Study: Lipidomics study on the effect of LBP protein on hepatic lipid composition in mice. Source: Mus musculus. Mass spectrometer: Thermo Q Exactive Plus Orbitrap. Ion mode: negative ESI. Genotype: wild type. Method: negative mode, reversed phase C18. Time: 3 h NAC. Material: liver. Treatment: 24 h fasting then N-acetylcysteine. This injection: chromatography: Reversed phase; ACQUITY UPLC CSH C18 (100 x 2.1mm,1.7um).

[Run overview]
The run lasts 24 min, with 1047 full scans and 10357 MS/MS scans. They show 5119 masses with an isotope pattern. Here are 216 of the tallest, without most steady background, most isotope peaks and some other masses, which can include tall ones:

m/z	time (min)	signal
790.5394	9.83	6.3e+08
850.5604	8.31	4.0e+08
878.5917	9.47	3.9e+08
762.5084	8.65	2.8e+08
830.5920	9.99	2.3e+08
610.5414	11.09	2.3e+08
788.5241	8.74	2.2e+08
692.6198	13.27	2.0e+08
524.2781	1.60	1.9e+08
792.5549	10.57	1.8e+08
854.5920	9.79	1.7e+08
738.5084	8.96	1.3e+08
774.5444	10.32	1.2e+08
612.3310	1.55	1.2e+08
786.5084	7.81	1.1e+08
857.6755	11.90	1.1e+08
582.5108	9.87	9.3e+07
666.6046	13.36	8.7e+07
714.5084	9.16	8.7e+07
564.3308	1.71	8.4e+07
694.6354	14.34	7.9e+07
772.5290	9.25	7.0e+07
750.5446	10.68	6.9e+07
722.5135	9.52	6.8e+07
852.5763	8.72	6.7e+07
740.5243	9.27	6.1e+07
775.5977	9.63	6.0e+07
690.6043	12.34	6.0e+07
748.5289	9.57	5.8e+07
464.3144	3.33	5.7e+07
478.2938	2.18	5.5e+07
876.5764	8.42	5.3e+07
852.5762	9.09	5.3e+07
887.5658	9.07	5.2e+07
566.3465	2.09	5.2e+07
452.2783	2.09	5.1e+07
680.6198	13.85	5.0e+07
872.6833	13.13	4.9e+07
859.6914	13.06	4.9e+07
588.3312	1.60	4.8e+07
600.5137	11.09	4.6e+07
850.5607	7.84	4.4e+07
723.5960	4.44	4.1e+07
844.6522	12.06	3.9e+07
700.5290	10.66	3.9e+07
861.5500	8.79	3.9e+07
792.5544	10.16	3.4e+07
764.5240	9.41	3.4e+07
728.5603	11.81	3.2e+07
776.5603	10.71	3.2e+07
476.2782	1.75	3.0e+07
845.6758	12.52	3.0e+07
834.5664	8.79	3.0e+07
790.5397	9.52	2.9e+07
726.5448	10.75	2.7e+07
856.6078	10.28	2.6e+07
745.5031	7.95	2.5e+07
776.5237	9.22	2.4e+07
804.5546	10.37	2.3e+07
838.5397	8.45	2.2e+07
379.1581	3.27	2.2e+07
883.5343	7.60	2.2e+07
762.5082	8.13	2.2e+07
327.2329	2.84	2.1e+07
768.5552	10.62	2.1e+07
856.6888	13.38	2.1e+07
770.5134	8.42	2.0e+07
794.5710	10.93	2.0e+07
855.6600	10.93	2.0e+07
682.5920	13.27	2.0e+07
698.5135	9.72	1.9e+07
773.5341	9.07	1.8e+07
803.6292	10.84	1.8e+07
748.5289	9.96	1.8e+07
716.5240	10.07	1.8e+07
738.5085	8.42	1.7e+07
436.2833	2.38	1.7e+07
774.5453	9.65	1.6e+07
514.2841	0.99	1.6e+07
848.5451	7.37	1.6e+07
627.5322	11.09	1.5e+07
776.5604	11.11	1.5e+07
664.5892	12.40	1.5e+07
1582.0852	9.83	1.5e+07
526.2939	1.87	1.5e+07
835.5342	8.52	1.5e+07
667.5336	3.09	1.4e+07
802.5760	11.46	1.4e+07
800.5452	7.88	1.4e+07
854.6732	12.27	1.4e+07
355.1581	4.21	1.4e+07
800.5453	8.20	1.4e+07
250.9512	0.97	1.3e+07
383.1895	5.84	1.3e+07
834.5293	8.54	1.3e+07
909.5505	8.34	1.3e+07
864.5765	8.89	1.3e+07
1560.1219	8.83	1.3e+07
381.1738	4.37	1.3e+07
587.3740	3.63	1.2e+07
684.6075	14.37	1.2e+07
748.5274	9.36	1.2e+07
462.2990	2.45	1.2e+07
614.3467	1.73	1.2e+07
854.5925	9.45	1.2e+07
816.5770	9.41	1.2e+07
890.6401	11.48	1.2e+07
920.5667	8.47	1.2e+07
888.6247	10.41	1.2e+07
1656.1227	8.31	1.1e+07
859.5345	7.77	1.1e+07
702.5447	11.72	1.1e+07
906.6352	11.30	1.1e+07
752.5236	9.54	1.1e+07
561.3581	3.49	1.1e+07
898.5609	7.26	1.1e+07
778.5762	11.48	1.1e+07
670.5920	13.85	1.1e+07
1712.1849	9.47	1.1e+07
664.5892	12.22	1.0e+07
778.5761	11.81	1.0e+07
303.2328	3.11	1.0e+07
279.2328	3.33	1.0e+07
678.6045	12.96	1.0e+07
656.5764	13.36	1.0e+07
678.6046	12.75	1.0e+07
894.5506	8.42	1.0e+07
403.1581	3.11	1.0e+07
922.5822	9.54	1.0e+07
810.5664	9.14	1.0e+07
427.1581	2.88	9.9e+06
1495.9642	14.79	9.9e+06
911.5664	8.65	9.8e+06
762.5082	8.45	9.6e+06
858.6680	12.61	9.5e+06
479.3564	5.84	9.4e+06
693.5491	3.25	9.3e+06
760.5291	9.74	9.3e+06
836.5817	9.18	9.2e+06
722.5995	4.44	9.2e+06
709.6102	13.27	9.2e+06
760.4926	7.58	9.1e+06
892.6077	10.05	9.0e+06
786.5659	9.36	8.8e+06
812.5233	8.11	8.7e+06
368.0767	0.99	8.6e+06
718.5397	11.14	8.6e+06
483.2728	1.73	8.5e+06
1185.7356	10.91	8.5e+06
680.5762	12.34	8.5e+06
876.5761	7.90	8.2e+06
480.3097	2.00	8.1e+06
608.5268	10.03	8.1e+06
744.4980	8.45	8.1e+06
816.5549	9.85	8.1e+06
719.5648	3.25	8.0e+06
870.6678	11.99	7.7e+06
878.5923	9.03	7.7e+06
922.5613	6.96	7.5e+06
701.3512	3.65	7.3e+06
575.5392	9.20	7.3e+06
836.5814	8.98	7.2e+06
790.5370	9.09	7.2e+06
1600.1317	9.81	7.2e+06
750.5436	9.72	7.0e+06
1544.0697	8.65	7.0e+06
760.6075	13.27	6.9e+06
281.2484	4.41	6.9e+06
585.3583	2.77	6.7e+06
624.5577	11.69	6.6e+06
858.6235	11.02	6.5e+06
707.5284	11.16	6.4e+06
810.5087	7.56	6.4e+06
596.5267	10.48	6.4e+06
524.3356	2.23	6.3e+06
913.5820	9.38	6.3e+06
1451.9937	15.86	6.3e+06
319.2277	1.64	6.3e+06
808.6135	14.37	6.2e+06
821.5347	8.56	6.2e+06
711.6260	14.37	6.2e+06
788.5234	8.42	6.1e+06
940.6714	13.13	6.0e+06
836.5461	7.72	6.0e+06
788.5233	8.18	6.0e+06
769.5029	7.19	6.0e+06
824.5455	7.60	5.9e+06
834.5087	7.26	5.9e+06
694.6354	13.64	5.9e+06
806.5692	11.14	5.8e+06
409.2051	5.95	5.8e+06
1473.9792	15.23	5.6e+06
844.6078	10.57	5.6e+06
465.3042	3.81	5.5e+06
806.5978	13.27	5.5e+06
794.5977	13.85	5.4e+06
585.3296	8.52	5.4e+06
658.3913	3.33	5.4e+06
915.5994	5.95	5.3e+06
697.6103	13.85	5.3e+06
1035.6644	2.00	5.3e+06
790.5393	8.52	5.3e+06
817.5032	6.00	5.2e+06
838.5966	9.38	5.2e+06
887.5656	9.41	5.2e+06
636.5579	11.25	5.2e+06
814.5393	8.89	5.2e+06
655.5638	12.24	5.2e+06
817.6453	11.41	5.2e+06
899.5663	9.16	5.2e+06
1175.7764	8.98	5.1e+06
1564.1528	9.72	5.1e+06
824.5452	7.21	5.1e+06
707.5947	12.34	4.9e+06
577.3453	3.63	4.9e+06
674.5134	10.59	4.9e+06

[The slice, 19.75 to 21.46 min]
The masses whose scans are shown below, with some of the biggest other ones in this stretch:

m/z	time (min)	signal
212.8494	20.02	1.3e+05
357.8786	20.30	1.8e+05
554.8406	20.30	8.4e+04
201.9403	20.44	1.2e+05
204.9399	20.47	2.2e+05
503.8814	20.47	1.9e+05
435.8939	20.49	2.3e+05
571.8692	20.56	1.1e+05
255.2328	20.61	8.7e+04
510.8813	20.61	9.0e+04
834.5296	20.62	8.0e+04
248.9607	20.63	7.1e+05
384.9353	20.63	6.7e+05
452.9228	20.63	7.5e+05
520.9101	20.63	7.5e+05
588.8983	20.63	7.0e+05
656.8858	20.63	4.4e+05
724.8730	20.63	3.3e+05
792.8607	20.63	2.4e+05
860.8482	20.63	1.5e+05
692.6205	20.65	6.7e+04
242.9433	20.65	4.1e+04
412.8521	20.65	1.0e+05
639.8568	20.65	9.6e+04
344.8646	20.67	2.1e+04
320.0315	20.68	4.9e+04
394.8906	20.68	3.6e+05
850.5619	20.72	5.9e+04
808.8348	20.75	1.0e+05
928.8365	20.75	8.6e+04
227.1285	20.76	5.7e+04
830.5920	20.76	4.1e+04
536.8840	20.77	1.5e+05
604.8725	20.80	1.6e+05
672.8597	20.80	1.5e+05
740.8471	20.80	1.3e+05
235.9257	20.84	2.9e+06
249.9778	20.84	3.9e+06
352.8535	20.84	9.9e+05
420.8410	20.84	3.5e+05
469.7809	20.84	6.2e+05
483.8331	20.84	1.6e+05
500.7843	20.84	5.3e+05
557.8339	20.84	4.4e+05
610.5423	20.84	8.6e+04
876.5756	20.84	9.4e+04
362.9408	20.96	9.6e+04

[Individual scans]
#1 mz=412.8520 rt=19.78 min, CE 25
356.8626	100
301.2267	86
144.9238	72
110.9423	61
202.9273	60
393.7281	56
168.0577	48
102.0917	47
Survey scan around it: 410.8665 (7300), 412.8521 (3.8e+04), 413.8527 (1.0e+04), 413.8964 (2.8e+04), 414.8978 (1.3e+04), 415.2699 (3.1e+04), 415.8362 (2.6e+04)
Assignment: Reads as inorganic or metal-containing ion. Estimated probability 0.65.

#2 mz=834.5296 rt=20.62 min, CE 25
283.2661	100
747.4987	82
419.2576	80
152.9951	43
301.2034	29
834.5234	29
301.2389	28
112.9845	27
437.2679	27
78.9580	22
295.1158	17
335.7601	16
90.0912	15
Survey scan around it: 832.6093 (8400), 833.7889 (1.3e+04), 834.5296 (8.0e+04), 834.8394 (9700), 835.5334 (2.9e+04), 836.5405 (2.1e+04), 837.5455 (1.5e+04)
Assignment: Ion formula C46H77NO10P-; adduct and structure open.

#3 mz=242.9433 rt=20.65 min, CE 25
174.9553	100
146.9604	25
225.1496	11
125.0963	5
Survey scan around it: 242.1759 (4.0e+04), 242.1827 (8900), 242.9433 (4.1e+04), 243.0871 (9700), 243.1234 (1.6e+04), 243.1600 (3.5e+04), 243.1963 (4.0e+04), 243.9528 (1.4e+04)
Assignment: Reads as inorganic or metal-containing ion. Estimated probability 0.80. The spectrum may be mixed.

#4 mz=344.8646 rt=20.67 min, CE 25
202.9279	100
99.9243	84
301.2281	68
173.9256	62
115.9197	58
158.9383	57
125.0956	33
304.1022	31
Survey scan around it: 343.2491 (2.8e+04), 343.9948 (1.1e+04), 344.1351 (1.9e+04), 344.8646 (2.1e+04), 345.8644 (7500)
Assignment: Reads as inorganic or metal-containing ion. Estimated probability 0.65.

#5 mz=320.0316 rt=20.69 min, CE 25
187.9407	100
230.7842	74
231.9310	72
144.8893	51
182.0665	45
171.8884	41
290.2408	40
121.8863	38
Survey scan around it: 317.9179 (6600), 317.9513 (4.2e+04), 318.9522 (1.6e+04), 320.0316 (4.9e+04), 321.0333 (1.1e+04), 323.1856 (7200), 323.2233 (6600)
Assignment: Reads as inorganic or metal-containing ion. Estimated probability 0.65.

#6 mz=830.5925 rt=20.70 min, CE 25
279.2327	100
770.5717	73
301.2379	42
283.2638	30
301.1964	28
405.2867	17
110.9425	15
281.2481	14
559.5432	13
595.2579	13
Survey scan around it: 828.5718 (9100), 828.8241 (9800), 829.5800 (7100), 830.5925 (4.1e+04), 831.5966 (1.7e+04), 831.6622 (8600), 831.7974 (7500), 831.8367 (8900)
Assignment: Lipid: PC 36:2 (C44H84NO8P, [M+HCOO]-). Sum composition; the individual chains are not resolved.
Annotated peaks:
770.5717 C43H81NO8P- (C2H4O2 lost)
301.2379 C17H33O4-
301.1964 C23H25-
283.2638 C18H35O2-
281.2481 C18H33O2-
279.2327 C18H31O2-

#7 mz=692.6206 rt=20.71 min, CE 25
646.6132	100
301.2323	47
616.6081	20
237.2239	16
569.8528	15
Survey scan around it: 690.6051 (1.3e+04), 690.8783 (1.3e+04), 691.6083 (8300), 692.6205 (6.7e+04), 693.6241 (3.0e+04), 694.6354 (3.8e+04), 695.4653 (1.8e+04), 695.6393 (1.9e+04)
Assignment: Ion formula C43H82NO5-; adduct and structure open. Estimated probability 0.93. Class: Sphingolipids.
Annotated peaks:
646.6132 C42H80NO3- (CH2O2 lost)

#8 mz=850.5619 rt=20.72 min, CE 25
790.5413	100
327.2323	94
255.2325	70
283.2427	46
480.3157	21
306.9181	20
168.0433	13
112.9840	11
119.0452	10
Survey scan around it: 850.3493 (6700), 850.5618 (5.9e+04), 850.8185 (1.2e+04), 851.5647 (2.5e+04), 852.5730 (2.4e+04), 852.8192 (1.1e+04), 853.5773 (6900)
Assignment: The fragments point to phosphatidylcholine: PC 16:0_22:6, C46H80NO8P, [M+HCOO]-.
Annotated peaks:
327.2323 C22H31O2-
283.2427 C21H31-
255.2325 C16H31O2-
168.0433 C4H11NO4P-

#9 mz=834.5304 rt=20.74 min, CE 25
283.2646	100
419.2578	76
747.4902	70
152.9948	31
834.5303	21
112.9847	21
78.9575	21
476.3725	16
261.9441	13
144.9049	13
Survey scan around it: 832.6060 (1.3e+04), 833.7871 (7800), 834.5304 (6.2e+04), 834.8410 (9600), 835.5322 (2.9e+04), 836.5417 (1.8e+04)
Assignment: Ion C46H77NO10P-, likely [M-H]- of C46H78NO10P; structure open. Estimated probability 0.97. Class: Glycerophospholipids.
Annotated peaks:
834.5303 precursor
419.2578 C28H35O3-
283.2646 C18H35O2-
152.9948 C3H6O5P-

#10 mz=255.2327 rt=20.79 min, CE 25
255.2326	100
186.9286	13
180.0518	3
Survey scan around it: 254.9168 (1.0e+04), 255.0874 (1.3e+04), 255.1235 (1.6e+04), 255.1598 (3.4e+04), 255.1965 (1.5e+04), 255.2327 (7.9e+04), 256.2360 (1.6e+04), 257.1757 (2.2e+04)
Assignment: Tentative composition C16H31O2-. A better scan would help confirm this. The spectrum may be mixed.

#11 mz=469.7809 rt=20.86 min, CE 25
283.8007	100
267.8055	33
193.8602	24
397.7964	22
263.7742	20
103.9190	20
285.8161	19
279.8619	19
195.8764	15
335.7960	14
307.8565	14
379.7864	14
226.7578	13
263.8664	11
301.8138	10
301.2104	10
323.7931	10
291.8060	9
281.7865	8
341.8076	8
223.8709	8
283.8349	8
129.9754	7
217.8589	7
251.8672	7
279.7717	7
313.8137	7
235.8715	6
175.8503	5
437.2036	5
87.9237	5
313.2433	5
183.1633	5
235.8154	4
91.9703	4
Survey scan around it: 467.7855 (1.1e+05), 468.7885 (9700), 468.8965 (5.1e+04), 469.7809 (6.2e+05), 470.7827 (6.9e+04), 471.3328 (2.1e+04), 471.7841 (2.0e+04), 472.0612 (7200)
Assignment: Reads as inorganic or metal-containing ion. Estimated probability 0.80.

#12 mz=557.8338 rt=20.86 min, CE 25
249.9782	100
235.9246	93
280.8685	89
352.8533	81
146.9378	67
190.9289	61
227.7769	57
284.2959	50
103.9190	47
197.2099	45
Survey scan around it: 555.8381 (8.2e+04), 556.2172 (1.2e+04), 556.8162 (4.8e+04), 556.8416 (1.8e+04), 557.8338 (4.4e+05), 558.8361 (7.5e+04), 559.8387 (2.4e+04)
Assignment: Reads as inorganic or metal-containing ion. Estimated probability 0.65.

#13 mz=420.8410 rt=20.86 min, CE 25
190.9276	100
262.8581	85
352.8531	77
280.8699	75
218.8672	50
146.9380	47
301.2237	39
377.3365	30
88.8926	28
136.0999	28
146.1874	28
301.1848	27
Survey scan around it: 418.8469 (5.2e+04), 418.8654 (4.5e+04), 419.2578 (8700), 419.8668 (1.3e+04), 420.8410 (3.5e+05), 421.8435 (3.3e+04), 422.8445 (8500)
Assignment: Reads as inorganic or metal-containing ion. Estimated probability 0.80.

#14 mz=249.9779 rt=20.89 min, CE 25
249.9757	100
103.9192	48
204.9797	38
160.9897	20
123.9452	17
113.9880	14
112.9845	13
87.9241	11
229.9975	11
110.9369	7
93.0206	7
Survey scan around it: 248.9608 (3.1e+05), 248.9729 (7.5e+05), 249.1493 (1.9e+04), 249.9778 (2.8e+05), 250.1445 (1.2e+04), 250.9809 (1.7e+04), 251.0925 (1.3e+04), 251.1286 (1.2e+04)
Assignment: Reads as inorganic or metal-containing ion. Estimated probability 0.80.

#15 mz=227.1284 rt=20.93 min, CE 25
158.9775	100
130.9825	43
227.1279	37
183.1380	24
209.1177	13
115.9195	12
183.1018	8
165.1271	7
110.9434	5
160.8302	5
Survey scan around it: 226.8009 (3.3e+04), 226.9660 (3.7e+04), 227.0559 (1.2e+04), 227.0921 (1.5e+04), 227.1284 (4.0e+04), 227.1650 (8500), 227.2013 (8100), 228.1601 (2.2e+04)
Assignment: Ion formula C12H19O4-; adduct and structure open. The spectrum may be mixed.

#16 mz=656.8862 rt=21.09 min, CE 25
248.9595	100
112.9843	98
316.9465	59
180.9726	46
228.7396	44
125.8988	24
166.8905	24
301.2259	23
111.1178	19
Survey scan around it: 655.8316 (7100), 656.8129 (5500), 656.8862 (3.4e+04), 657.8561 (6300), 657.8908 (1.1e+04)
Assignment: Reads as inorganic or metal-containing ion. Estimated probability 0.80.

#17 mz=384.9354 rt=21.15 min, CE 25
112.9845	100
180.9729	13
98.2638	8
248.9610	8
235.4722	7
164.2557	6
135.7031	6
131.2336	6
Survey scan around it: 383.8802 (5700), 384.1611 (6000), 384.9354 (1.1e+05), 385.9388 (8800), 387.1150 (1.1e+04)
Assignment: Likely salt cluster ion: C6O6F9Na2-. Estimated probability 0.96.

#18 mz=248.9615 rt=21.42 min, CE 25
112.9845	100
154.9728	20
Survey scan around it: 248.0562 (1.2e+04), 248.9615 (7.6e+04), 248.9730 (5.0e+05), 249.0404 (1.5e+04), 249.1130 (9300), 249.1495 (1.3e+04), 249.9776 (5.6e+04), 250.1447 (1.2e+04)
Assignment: Reads as inorganic or metal-containing ion. A better scan would help confirm this. Estimated probability 0.76. The spectrum may be mixed.

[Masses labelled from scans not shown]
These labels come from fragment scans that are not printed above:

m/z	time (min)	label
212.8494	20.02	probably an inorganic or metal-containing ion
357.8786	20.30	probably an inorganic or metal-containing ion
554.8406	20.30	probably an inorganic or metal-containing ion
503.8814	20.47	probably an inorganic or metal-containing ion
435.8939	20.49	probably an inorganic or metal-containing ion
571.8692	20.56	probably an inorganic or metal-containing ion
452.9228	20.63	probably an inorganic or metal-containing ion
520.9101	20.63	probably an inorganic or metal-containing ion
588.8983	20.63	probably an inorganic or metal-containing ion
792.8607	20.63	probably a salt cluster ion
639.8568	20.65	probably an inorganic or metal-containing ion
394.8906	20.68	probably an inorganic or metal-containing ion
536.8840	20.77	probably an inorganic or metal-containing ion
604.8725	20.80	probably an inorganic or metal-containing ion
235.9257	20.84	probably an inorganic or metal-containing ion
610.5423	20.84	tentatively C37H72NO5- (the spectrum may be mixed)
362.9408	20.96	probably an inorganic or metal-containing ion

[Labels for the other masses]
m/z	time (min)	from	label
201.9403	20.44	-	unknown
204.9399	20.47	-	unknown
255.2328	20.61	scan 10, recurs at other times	tentatively C16H31O2- (the spectrum may be mixed) (perhaps background, or a peak's tail)
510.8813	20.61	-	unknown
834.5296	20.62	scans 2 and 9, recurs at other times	probably C46H78NO10P [M-H]- (perhaps background, or a peak's tail)
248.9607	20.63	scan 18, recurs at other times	probably an inorganic or metal-containing ion (perhaps background, or a peak's tail)
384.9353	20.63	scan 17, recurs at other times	probably a salt cluster ion (perhaps background, or a peak's tail)
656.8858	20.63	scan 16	probably an inorganic or metal-containing ion
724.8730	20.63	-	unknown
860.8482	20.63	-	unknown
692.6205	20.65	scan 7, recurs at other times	C43H82NO5- (perhaps background, or a peak's tail)
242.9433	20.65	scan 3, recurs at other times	probably an inorganic or metal-containing ion (perhaps background, or a peak's tail)
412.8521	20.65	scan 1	probably an inorganic or metal-containing ion
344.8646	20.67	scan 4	probably an inorganic or metal-containing ion
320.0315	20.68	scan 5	probably an inorganic or metal-containing ion
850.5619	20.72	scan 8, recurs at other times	PC 16:0_22:6, C46H80NO8P [M+HCOO]- (perhaps background, or a peak's tail)
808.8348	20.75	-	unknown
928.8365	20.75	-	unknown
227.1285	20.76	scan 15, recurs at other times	probably C12H19O4- (the spectrum may be mixed) (perhaps background, or a peak's tail)
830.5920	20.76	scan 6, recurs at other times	PC 36:2, C44H84NO8P [M+HCOO]- (perhaps background, or a peak's tail)
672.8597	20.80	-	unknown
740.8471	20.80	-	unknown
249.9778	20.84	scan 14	probably an inorganic or metal-containing ion
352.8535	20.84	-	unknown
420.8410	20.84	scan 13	probably an inorganic or metal-containing ion
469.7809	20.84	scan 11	probably an inorganic or metal-containing ion
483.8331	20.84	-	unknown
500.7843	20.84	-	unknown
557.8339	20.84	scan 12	probably an inorganic or metal-containing ion
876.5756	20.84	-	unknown